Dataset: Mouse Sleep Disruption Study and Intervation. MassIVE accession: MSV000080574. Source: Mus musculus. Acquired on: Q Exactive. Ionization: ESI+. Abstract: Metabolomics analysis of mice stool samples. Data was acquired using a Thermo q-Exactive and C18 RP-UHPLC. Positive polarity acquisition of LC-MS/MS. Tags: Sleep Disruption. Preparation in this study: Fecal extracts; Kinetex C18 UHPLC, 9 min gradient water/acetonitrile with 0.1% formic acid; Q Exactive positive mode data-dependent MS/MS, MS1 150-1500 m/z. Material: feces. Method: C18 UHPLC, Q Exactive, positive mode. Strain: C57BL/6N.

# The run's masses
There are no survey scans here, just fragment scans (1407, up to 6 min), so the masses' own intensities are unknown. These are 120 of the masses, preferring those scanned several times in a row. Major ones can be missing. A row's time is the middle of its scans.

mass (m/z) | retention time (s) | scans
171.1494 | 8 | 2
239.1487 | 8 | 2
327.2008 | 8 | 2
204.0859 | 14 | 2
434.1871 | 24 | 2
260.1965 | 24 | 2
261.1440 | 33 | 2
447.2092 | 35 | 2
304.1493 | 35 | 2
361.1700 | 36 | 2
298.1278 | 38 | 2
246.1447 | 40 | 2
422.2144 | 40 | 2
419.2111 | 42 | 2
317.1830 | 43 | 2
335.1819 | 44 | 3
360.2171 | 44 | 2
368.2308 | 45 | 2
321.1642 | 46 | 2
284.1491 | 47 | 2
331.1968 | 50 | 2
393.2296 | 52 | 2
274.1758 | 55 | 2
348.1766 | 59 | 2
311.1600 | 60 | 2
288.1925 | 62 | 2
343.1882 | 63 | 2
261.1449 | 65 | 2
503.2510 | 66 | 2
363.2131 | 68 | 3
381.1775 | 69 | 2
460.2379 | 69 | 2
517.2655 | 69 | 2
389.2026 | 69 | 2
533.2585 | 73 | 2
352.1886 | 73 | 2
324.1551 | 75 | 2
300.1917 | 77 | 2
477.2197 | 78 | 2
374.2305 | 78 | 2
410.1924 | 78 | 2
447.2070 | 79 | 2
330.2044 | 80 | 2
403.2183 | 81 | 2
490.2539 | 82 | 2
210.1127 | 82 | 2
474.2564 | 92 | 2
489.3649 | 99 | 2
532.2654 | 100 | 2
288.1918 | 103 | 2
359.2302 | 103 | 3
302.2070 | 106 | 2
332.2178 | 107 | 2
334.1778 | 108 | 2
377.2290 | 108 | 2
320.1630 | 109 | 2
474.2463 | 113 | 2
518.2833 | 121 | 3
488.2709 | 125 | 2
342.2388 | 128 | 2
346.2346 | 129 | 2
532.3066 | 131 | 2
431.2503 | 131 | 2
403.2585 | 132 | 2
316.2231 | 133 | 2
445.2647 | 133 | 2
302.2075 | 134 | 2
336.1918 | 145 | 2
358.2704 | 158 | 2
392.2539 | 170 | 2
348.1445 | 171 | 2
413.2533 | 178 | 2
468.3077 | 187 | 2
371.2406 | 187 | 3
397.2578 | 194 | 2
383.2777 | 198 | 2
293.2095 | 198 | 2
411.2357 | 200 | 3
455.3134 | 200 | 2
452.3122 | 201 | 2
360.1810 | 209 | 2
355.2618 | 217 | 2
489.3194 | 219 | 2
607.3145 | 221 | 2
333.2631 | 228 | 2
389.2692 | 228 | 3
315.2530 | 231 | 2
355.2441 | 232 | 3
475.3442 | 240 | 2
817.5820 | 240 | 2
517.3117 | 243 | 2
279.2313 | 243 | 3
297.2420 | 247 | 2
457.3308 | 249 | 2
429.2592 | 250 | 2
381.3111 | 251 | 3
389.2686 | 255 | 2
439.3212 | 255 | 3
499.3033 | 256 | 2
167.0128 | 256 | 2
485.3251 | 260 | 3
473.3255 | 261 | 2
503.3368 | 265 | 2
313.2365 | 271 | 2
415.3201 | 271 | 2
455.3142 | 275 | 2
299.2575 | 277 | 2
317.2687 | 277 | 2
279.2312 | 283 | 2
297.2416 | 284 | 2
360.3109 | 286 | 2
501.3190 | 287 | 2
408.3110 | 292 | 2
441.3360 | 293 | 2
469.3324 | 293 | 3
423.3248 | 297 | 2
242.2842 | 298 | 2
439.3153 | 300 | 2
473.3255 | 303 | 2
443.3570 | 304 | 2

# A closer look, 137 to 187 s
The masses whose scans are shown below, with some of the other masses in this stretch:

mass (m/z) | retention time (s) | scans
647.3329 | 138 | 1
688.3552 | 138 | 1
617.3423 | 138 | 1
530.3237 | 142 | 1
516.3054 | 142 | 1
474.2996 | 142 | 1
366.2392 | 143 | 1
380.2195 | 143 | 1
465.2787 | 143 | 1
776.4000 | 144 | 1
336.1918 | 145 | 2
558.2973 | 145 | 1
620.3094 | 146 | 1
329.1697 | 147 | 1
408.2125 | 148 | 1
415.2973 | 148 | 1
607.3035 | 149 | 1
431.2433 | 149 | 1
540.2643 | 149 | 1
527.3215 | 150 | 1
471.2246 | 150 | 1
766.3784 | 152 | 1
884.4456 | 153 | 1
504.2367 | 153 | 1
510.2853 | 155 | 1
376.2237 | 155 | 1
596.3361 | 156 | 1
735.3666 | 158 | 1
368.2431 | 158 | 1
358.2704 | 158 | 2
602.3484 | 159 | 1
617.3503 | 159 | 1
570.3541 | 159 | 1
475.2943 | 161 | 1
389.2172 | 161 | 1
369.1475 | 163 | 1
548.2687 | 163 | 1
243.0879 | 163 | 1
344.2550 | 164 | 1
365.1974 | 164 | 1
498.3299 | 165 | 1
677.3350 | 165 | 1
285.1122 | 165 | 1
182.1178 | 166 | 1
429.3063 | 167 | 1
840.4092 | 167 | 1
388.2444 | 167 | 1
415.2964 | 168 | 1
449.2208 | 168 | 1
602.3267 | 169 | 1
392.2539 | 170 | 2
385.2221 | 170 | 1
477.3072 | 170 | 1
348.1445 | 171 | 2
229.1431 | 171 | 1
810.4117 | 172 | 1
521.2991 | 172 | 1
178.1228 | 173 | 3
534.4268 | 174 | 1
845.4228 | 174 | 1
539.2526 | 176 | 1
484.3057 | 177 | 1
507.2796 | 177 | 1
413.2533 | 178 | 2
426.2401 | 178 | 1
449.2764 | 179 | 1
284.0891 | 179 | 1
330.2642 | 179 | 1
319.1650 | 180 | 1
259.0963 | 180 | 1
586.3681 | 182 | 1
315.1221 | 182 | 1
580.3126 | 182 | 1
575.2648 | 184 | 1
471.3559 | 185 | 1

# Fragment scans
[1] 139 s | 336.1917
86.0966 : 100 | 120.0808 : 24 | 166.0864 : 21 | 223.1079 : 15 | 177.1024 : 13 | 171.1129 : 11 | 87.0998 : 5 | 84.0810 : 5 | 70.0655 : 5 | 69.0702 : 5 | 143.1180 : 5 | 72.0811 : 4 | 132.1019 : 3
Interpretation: [M+H]+ of C17H25N3O4; a weak lead is Ile-Gly-Phe, CCC(C)C(N)C(=O)NCC(=O)NC(Cc1ccccc1)C(=O)O or something close to it. (p = 0.61). Class: Polypeptides.
Peak formulas, by exact mass: 69.0702 = C5H9+; 70.0655 = C4H8N+; 72.0811 = C4H10N+; 84.0810 = C5H10N+; 86.0966 = C5H12N+; 143.1180 = C7H15N2O+; 166.0864 = C9H12NO2+; 171.1129 = C8H15N2O2+; 177.1024 = C10H13N2O+; 223.1079 = C11H15N2O3+

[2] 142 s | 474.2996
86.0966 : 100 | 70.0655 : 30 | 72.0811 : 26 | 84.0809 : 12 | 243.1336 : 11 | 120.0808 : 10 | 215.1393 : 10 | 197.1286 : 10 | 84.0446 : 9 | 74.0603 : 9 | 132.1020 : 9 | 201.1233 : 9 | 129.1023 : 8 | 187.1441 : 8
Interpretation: Tentative composition C22H41N4O7+. What was isolated is the M+1 isotope of that ion. (p = 0.57)

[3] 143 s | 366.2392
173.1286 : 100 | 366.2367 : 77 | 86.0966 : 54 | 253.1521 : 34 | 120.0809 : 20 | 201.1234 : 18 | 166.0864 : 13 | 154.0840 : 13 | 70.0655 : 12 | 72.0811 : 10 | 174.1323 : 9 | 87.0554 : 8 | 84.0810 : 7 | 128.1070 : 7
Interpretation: Low-mass fragments fit 87.0554 C3H7N2O+, 86.0966 C5H12N+, 84.0810 C5H10N+, 72.0811 C4H10N+, 70.0655 C4H8N+. Often a marker: 86.0966 (leucine or isoleucine immonium); isomers are possible. No formula scored well. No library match.

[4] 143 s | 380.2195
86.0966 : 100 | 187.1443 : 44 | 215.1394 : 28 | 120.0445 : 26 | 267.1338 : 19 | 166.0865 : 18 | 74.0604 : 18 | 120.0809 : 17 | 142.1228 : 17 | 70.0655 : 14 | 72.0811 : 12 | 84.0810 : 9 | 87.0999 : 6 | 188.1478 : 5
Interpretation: [M+H]+ of C19H29N3O5; a weak lead is Thr-Ile-Phe, CCC(C)C(NC(=O)C(N)C(C)O)C(=O)NC(Cc1ccccc1)C(=O)O or something close to it. (p = 0.52). Class: Polypeptides.
Peak formulas, by exact mass: 70.0655 = C4H8N+; 72.0811 = C4H10N+; 74.0604 = C3H8NO+; 84.0810 = C5H10N+; 86.0966 = C5H12N+; 120.0445 = C7H6NO+; 142.1228 = C8H16NO+; 166.0865 = C9H12NO2+; 187.1443 = C9H19N2O2+; 215.1394 = C10H19N2O3+; 267.1338 = C13H19N2O4+

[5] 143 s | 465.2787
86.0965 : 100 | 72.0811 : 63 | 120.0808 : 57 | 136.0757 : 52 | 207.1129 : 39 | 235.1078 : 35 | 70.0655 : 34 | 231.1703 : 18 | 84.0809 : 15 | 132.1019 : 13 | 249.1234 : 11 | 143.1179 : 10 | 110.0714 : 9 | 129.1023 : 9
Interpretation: Low-mass fragments fit 86.0965 C5H12N+, 84.0809 C5H10N+, 72.0811 C4H10N+, 70.0655 C4H8N+. Often a marker: 86.0965 (leucine or isoleucine immonium), 84.0809 (lysine or pipecolate immonium), 70.0655 (proline immonium); isomers are possible. Formula candidates: C25H41N2O4S+ 0.18. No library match.

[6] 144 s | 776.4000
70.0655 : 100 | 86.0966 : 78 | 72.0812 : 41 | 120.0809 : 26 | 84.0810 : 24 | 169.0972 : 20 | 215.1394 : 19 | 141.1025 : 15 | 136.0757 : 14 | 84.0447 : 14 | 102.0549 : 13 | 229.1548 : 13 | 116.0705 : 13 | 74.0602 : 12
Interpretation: Low-mass fragments fit 141.1025 C7H13N2O+, 116.0705 C5H10NO2+, 102.0549 C4H8NO2+, 86.0966 C5H12N+, 84.0810 C5H10N+, 84.0447 C4H6NO+, 74.0602 C3H8NO+, 72.0812 C4H10N+, 70.0655 C4H8N+. Often a marker: 86.0966 (leucine or isoleucine immonium), 84.0810 (lysine or pipecolate immonium), 70.0655 (proline immonium); isomers are possible. No formula scored well. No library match.

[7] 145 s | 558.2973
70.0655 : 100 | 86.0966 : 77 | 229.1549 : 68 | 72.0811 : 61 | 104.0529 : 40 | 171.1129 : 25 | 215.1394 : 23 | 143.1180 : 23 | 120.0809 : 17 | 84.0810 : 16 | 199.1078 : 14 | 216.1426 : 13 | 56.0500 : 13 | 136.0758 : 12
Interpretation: C25H44N5O7S+; most likely C25H43N5O7S as [M+H]+. No structure assigned. (p = 0.94). Class: Polypeptides.
Structure candidates for C25H43N5O7S [M+H]+, most likely first: CCC(C)C(NC(=O)C1CCCN1C(=O)C(CCSC)NC(=O)C1CCCN1C(=O)C(N)C(C)O)C(=O)O (in silico) (18%); none of these (82%)
Peak formulas, by exact mass: 56.0500 = C3H6N+; 70.0655 = C4H8N+; 72.0811 = C4H10N+; 84.0810 = C5H10N+; 86.0966 = C5H12N+; 104.0529 = C4H10NS+; 136.0758 = C8H10NO+; 143.1180 = C7H15N2O+; 171.1129 = C8H15N2O2+; 199.1078 = C9H15N2O3+; 215.1394 = C10H19N2O3+; 216.1426 = C11H22NOS+; 229.1549 = C11H21N2O3+

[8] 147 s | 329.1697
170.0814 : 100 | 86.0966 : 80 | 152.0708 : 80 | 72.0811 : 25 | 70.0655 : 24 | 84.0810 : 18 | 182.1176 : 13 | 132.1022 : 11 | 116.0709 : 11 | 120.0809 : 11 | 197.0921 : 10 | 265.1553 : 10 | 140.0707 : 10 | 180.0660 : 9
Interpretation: C15H25N2O6+; most likely C15H24N2O6 as [M+H]+. No structure assigned. (p = 0.86). Class: Carboxylic acids and derivatives.
Peak formulas, by exact mass: 70.0655 = C4H8N+; 72.0811 = C4H10N+; 84.0810 = C5H10N+; 86.0966 = C5H12N+; 116.0709 = C5H10NO2+; 132.1022 = C6H14NO2+; 140.0707 = C7H10NO2+; 152.0708 = C8H10NO2+; 170.0814 = C8H12NO3+; 180.0660 = C9H10NO3+; 182.1176 = C10H16NO2+; 197.0921 = C9H13N2O3+; 265.1553 = C14H21N2O3+

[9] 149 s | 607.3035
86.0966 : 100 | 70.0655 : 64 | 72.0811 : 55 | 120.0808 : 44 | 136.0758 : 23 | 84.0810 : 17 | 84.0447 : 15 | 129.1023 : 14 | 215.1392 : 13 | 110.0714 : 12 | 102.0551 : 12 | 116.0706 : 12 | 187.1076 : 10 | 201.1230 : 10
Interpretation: Low-mass fragments fit 116.0706 C5H10NO2+, 102.0551 C4H8NO2+, 86.0966 C5H12N+, 84.0810 C5H10N+, 84.0447 C4H6NO+, 72.0811 C4H10N+, 70.0655 C4H8N+. Often a marker: 86.0966 (leucine or isoleucine immonium), 84.0810 (lysine or pipecolate immonium), 84.0447 (glutamate or glutamine fragment); isomers are possible. No formula scored well. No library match.

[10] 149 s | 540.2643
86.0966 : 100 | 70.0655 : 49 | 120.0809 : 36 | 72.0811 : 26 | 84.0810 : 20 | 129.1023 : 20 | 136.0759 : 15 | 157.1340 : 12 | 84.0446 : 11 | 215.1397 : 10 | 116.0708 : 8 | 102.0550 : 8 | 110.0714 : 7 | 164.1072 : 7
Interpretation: Tentative composition C24H38N5O9+. This ion alone may not settle the call. (p = 0.68).
Peak formulas, by exact mass: 70.0655 = C4H8N+; 72.0811 = C4H10N+; 84.0446 = C4H6NO+; 84.0810 = C5H10N+; 86.0966 = C5H12N+; 102.0550 = C4H8NO2+; 110.0714 = C5H8N3+; 116.0708 = C5H10NO2+; 136.0759 = C8H10NO+; 157.1340 = C8H17N2O+; 164.1072 = C10H14NO+; 215.1397 = C10H19N2O3+

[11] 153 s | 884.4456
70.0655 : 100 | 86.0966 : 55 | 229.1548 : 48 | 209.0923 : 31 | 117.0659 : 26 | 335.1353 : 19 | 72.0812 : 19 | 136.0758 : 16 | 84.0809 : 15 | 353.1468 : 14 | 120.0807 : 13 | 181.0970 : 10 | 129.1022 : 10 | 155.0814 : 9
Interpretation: Low-mass fragments fit 117.0659 C4H9N2O2+, 86.0966 C5H12N+, 84.0809 C5H10N+, 72.0812 C4H10N+, 70.0655 C4H8N+. Often a marker: 86.0966 (leucine or isoleucine immonium), 84.0809 (lysine or pipecolate immonium), 70.0655 (proline immonium); isomers are possible. No formula scored well. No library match.

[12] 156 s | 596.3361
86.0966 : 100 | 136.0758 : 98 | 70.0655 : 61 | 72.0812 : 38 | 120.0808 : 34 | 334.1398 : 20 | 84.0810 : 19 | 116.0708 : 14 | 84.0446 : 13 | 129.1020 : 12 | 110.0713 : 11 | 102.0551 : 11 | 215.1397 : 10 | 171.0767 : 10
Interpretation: Low-mass fragments fit 116.0708 C5H10NO2+, 102.0551 C4H8NO2+, 86.0966 C5H12N+, 84.0810 C5H10N+, 84.0446 C4H6NO+, 72.0812 C4H10N+, 70.0655 C4H8N+. Often a marker: 86.0966 (leucine or isoleucine immonium), 84.0810 (lysine or pipecolate immonium), 70.0655 (proline immonium); isomers are possible. Formula candidates: C30H50N3O7S+ 0.10. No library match.

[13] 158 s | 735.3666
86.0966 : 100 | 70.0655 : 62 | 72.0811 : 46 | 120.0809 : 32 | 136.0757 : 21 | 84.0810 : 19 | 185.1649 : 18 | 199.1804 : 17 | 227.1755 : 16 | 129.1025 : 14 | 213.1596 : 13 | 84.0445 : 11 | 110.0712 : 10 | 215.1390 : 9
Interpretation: Low-mass fragments fit 110.0712 C5H8N3+, 86.0966 C5H12N+, 84.0810 C5H10N+, 84.0445 C4H6NO+, 72.0811 C4H10N+, 70.0655 C4H8N+. Often a marker: 86.0966 (leucine or isoleucine immonium), 84.0810 (lysine or pipecolate immonium), 70.0655 (proline immonium); isomers are possible. Formula candidates: C32H55N4O15+ 0.48; C29H59N4O15S+ 0.47. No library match.

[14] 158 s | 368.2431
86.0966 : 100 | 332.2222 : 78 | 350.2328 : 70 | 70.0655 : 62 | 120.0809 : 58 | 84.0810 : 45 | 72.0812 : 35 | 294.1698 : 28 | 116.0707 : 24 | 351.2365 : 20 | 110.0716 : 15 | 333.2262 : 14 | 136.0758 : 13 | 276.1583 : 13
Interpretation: The ion is C20H34NO5+. (p = 0.99).
Peak formulas, by exact mass: 70.0655 = C4H8N+; 72.0812 = C4H10N+; 84.0810 = C5H10N+; 86.0966 = C5H12N+; 116.0707 = C5H10NO2+; 136.0758 = C8H10NO+; 294.1698 = C16H24NO4+; 332.2222 = C20H30NO3+; 350.2328 = C20H32NO4+

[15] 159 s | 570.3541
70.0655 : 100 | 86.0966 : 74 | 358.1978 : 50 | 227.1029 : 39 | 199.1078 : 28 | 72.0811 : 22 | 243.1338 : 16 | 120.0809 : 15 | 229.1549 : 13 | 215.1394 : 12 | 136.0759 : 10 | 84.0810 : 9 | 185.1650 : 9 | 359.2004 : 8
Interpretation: C27H48N5O8+; most likely C27H47N5O8 as [M+H]+. No structure assigned. (p = 0.96). Class: Polypeptides.
Peak formulas, by exact mass: 70.0655 = C4H8N+; 72.0811 = C4H10N+; 84.0810 = C5H10N+; 86.0966 = C5H12N+; 136.0759 = C8H10NO+; 185.1650 = C10H21N2O+; 199.1078 = C9H15N2O3+; 215.1394 = C10H19N2O3+; 227.1029 = C10H15N2O4+; 229.1549 = C11H21N2O3+; 243.1338 = C11H19N2O4+; 358.1978 = C16H28N3O6+

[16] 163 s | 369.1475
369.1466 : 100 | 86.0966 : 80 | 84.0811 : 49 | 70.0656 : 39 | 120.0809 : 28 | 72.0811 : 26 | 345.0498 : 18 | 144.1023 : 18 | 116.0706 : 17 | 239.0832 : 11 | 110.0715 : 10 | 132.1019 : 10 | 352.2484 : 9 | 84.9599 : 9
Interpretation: Low-mass fragments fit 144.1023 C7H14NO2+, 116.0706 C5H10NO2+, 86.0966 C5H12N+, 84.0811 C5H10N+, 72.0811 C4H10N+, 70.0656 C4H8N+. Often a marker: 86.0966 (leucine or isoleucine immonium), 84.0811 (lysine or pipecolate immonium), 70.0656 (proline immonium); isomers are possible. Formula candidates: C17H25N2O5S+ 0.47. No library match.

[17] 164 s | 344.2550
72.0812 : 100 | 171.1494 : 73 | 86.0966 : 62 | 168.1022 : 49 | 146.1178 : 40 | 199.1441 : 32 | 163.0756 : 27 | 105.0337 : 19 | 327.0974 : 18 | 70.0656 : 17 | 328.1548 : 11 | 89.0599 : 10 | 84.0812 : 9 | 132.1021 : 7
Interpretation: C17H34N3O4+; most likely C17H33N3O4 as [M+H]+. No structure assigned. (p = 0.94). Class: Polypeptides.
Structure candidates for C17H33N3O4 [M+H]+, most likely first: CCC(C)C(NC(=O)C(NC(=O)C(N)C(C)C)C(C)C)C(=O)OC (in silico) (10%); none of these (90%)
Peak formulas, by exact mass: 70.0656 = C4H8N+; 72.0812 = C4H10N+; 84.0812 = C5H10N+; 86.0966 = C5H12N+; 105.0337 = C7H5O+; 132.1021 = C6H14NO2+; 146.1178 = C7H16NO2+; 163.0756 = C10H11O2+; 168.1022 = C9H14NO2+; 171.1494 = C9H19N2O+; 199.1441 = C10H19N2O2+

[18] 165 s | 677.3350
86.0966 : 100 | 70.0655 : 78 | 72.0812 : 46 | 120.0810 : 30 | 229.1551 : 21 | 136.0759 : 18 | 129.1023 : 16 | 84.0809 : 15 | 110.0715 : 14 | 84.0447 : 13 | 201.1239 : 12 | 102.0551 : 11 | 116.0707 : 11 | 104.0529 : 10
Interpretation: Low-mass fragments fit 136.0759 C8H10NO+, 116.0707 C5H10NO2+, 102.0551 C4H8NO2+, 86.0966 C5H12N+, 84.0809 C5H10N+, 84.0447 C4H6NO+, 72.0812 C4H10N+, 70.0655 C4H8N+. Often a marker: 136.0759 (tyrosine immonium), 86.0966 (leucine or isoleucine immonium), 84.0809 (lysine or pipecolate immonium); isomers are possible. No formula scored well. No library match.

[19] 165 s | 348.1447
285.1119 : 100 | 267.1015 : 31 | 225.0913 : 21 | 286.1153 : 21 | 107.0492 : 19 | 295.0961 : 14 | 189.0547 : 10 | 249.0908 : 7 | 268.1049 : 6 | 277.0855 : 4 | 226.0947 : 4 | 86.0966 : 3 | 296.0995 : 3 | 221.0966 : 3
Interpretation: C18H22NO6+; most likely C18H18O6 as [M+NH4]+. No structure assigned. (p = 0.97).
Peak formulas, by exact mass: 107.0492 = C7H7O+; 189.0547 = C11H9O3+; 225.0913 = C15H13O2+; 249.0908 = C17H13O2+; 267.1015 = C17H15O3+; 285.1119 = C17H17O4+; 295.0961 = C18H15O4+

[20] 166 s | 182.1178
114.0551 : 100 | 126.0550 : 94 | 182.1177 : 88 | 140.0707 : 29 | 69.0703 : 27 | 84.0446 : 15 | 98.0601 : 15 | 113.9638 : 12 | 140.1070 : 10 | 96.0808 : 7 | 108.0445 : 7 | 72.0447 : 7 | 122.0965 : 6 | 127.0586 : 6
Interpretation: C10H16NO2+; most likely C10H15NO2 as [M+H]+. No structure assigned. (p = 0.94).
Peak formulas, by exact mass: 69.0703 = C5H9+; 72.0447 = C3H6NO+; 84.0446 = C4H6NO+; 96.0808 = C6H10N+; 98.0601 = C5H8NO+; 108.0445 = C6H6NO+; 114.0551 = C5H8NO2+; 122.0965 = C8H12N+; 126.0550 = C6H8NO2+; 140.0707 = C7H10NO2+; 140.1070 = C8H14NO+; 182.1177 = precursor

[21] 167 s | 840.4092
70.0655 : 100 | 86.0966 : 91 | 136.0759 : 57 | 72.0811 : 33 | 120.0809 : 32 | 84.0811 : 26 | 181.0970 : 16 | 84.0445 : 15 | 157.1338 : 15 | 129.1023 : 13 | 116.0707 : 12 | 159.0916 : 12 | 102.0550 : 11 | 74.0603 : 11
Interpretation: Tentative composition C41H58N7O12+. This ion alone may not settle the call. (p = 0.65).
Peak formulas, by exact mass: 70.0655 = C4H8N+; 72.0811 = C4H10N+; 74.0603 = C3H8NO+; 84.0445 = C4H6NO+; 84.0811 = C5H10N+; 86.0966 = C5H12N+; 102.0550 = C4H8NO2+; 116.0707 = C5H10NO2+; 136.0759 = C8H10NO+; 157.1338 = C8H17N2O+; 159.0916 = C10H11N2+; 181.0970 = C9H13N2O2+

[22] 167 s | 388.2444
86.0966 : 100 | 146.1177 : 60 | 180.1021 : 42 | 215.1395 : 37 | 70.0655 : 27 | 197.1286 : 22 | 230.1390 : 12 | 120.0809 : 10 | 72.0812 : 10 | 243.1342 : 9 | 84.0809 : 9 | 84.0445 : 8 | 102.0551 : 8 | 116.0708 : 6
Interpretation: C18H34N3O6+; most likely C18H33N3O6 as [M+H]+. No structure assigned. (p = 0.96). Class: Polypeptides.
Peak formulas, by exact mass: 70.0655 = C4H8N+; 72.0812 = C4H10N+; 84.0445 = C4H6NO+; 84.0809 = C5H10N+; 86.0966 = C5H12N+; 102.0551 = C4H8NO2+; 116.0708 = C5H10NO2+; 146.1177 = C7H16NO2+; 180.1021 = C10H14NO2+; 197.1286 = C10H17N2O2+; 215.1395 = C10H19N2O3+; 230.1390 = C11H20NO4+; 243.1342 = C11H19N2O4+

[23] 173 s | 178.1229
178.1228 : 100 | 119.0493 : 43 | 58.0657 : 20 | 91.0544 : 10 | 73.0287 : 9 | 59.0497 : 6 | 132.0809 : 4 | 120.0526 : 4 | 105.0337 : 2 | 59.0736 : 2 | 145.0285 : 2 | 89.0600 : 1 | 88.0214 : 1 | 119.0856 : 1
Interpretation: The ion is C11H16NO+. (p = 1.00).
Structure candidates for C11H16NO [M]+, most likely first: (3-formylphenyl)methyl-trimethylazanium, C[N+](C)(C)Cc1cccc(C=O)c1 (34%); (2-formylphenyl)methyl-trimethylazanium, C[N+](C)(C)Cc1ccccc1C=O (27%); trimethyl(phenacyl)azanium, C[N+](C)(C)CC(=O)c1ccccc1 (16%); (4-formylphenyl)methyl-trimethylazanium, C[N+](C)(C)Cc1ccc(C=O)cc1 (4%); none of these (19%)
Peak formulas, by exact mass: 58.0657 = C3H8N+; 59.0497 = C3H7O+; 91.0544 = C7H7+; 105.0337 = C7H5O+; 119.0493 = C8H7O+; 132.0809 = C9H10N+; 178.1228 = precursor

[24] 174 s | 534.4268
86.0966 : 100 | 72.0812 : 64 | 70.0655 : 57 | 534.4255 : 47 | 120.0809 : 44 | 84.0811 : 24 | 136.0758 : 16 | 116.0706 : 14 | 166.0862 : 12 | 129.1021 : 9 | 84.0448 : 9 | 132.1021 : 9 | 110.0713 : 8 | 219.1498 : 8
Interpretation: Tentative composition C31H56N3O4+. (p = 0.53).
Peak formulas, by exact mass: 70.0655 = C4H8N+; 72.0812 = C4H10N+; 84.0448 = C4H6NO+; 84.0811 = C5H10N+; 86.0966 = C5H12N+; 110.0713 = C5H8N3+; 116.0706 = C5H10NO2+; 132.1021 = C6H14NO2+; 136.0758 = C8H10NO+; 166.0862 = C9H12NO2+; 219.1498 = C13H19N2O+; 534.4255 = precursor

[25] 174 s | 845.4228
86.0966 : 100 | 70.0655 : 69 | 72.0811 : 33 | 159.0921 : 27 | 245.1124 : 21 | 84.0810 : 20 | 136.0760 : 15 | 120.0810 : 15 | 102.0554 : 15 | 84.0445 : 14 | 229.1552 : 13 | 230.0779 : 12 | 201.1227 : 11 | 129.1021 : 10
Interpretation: Low-mass fragments fit 159.0921 C10H11N2+, 136.0760 C8H10NO+, 102.0554 C4H8NO2+, 86.0966 C5H12N+, 84.0810 C5H10N+, 84.0445 C4H6NO+, 72.0811 C4H10N+, 70.0655 C4H8N+. Often a marker: 159.0921 (tryptophan immonium), 136.0760 (tyrosine immonium), 86.0966 (leucine or isoleucine immonium); isomers are possible. No formula scored well. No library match.

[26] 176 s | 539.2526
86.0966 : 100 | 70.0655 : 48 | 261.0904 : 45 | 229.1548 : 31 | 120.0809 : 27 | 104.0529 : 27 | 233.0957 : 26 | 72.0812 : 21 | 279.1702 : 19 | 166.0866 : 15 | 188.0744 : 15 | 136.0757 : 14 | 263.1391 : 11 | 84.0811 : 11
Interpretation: C25H39N4O7S+; most likely C25H38N4O7S as [M+H]+. No structure assigned. (p = 0.98). Class: Polypeptides.
Structure candidates for C25H38N4O7S [M+H]+, most likely first: CCC(C)C(NC(=O)C(CCC(=O)O)NC(=O)C(N)CCSC)C(=O)NC(Cc1ccccc1)C(=O)O (in silico) (8%); CSCCC(N)C(=O)NC(CCC(=O)O)C(=O)NC(CC(C)C)C(=O)NC(Cc1ccccc1)C(=O)O (in silico) (3%); none of these (89%)
Peak formulas, by exact mass: 70.0655 = C4H8N+; 72.0812 = C4H10N+; 84.0811 = C5H10N+; 86.0966 = C5H12N+; 104.0529 = C4H10NS+; 136.0757 = C8H10NO+; 166.0866 = C9H12NO2+; 188.0744 = C8H14NO2S+; 229.1548 = C11H21N2O3+; 263.1391 = C14H19N2O3+; 279.1702 = C15H23N2O3+

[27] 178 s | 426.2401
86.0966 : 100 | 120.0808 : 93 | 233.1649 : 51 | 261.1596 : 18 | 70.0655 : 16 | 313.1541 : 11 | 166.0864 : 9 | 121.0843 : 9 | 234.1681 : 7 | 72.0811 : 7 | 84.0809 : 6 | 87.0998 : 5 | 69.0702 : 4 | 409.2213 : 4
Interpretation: Level 3: related to the [M+H]+ ion of H-Leu-Phe-OH, CC(C)CC(N)C(=O)NC(Cc1ccccc1)C(=O)O, with +C9H9NO (+147.0684 Da). So [M+H]+ of C24H31N3O4. Probably a phenylalanine residue added; the site is not known. The link is tentative.
Peak formulas, by exact mass: 69.0702 = C5H9+; 70.0655 = C4H8N+; 72.0811 = C4H10N+; 84.0809 = C5H10N+; 86.0966 = C5H12N+; 166.0864 = C9H12NO2+; 233.1649 = C14H21N2O+; 313.1541 = C18H21N2O3+

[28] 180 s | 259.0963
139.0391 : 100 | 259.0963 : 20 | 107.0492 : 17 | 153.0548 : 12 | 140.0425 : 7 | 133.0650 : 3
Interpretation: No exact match. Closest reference: Afzelechin, Oc1ccc(C2Oc3cc(O)cc(O)c3CC2O)cc1 ([M+H]+ 275.0914), shifted by -15.9949 (-O). Ion C15H15O4+, neutral C15H14O4. The formula is firmer than the structure.
Peak formulas, by exact mass: 107.0492 = C7H7O+; 133.0650 = C9H9O+; 139.0391 = C7H7O3+; 153.0548 = C8H9O3+; 259.0963 = precursor

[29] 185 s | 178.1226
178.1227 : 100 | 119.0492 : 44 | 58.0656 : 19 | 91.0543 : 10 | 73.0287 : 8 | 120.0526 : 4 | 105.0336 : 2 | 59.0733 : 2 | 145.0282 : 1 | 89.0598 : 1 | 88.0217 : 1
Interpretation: The ion is C11H16NO+. (p = 1.00).
Structure candidates for C11H16NO [M]+, most likely first: (3-formylphenyl)methyl-trimethylazanium, C[N+](C)(C)Cc1cccc(C=O)c1 (34%); (2-formylphenyl)methyl-trimethylazanium, C[N+](C)(C)Cc1ccccc1C=O (27%); trimethyl(phenacyl)azanium, C[N+](C)(C)CC(=O)c1ccccc1 (16%); (4-formylphenyl)methyl-trimethylazanium, C[N+](C)(C)Cc1ccc(C=O)cc1 (4%); none of these (19%)
Peak formulas, by exact mass: 58.0656 = C3H8N+; 91.0543 = C7H7+; 105.0336 = C7H5O+; 119.0492 = C8H7O+; 178.1227 = precursor

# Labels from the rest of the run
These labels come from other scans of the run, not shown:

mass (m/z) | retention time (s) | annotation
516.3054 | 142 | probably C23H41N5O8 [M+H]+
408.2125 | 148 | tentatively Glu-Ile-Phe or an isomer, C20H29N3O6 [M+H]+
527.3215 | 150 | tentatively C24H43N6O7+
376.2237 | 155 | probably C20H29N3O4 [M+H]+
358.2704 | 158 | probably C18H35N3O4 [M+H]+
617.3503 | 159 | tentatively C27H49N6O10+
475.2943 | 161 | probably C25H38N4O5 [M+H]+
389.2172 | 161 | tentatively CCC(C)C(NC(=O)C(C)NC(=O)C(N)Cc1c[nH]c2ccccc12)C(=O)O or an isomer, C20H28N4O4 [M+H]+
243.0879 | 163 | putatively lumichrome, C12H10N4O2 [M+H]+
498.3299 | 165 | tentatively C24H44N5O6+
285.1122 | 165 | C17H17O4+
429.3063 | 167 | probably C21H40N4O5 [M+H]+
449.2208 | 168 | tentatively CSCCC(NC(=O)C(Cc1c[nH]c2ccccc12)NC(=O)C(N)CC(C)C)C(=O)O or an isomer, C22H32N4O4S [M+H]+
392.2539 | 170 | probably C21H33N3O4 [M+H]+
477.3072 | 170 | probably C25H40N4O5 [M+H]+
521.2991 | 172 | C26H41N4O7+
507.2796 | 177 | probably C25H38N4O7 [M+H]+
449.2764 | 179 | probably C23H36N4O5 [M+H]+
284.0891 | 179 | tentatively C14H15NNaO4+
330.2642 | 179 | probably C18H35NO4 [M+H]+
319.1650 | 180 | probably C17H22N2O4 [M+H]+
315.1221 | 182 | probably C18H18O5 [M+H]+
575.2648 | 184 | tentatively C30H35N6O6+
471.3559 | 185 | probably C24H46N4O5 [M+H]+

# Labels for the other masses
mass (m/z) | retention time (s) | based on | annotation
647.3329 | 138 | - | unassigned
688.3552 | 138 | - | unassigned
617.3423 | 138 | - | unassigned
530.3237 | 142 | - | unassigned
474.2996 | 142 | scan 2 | perhaps an isotope peak of C22H41N4O7+
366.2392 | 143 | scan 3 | unassigned
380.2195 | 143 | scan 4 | tentatively Thr-Ile-Phe or an isomer, C19H29N3O5 [M+H]+
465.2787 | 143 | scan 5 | unassigned
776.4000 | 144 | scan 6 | unassigned
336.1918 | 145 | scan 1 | tentatively Ile-Gly-Phe or an isomer, C17H25N3O4 [M+H]+
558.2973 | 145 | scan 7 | probably C25H43N5O7S [M+H]+
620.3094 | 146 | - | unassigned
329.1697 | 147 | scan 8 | probably C15H24N2O6 [M+H]+
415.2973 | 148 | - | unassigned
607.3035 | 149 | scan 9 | unassigned
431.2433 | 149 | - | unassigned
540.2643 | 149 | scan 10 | tentatively C24H38N5O9+
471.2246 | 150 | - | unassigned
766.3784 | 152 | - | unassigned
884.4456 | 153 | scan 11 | unassigned
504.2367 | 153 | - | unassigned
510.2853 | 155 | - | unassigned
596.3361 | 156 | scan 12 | unassigned
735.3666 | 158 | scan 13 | unassigned
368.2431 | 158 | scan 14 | C20H34NO5+
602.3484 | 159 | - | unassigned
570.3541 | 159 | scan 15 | probably C27H47N5O8 [M+H]+
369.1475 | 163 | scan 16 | unassigned
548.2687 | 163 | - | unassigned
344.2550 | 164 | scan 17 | probably C17H33N3O4 [M+H]+
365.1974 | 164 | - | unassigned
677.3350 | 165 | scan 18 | unassigned
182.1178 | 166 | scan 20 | probably C10H15NO2 [M+H]+
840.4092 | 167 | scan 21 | tentatively C41H58N7O12+
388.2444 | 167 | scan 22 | probably C18H33N3O6 [M+H]+
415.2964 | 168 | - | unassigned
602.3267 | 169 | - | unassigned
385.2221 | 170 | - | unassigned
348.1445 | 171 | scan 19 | probably C18H18O6 [M+NH4]+
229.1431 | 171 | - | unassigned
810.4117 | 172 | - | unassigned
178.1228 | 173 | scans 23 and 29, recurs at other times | C11H16NO+ (perhaps background, or a peak's tail)
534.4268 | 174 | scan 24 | tentatively C31H56N3O4+
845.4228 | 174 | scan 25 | unassigned
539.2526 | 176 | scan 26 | probably C25H38N4O7S [M+H]+
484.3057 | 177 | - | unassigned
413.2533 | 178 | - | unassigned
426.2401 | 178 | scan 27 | probably C24H31N3O4 [M+H]+
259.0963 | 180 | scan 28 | probably C15H14O4 [M+H]+
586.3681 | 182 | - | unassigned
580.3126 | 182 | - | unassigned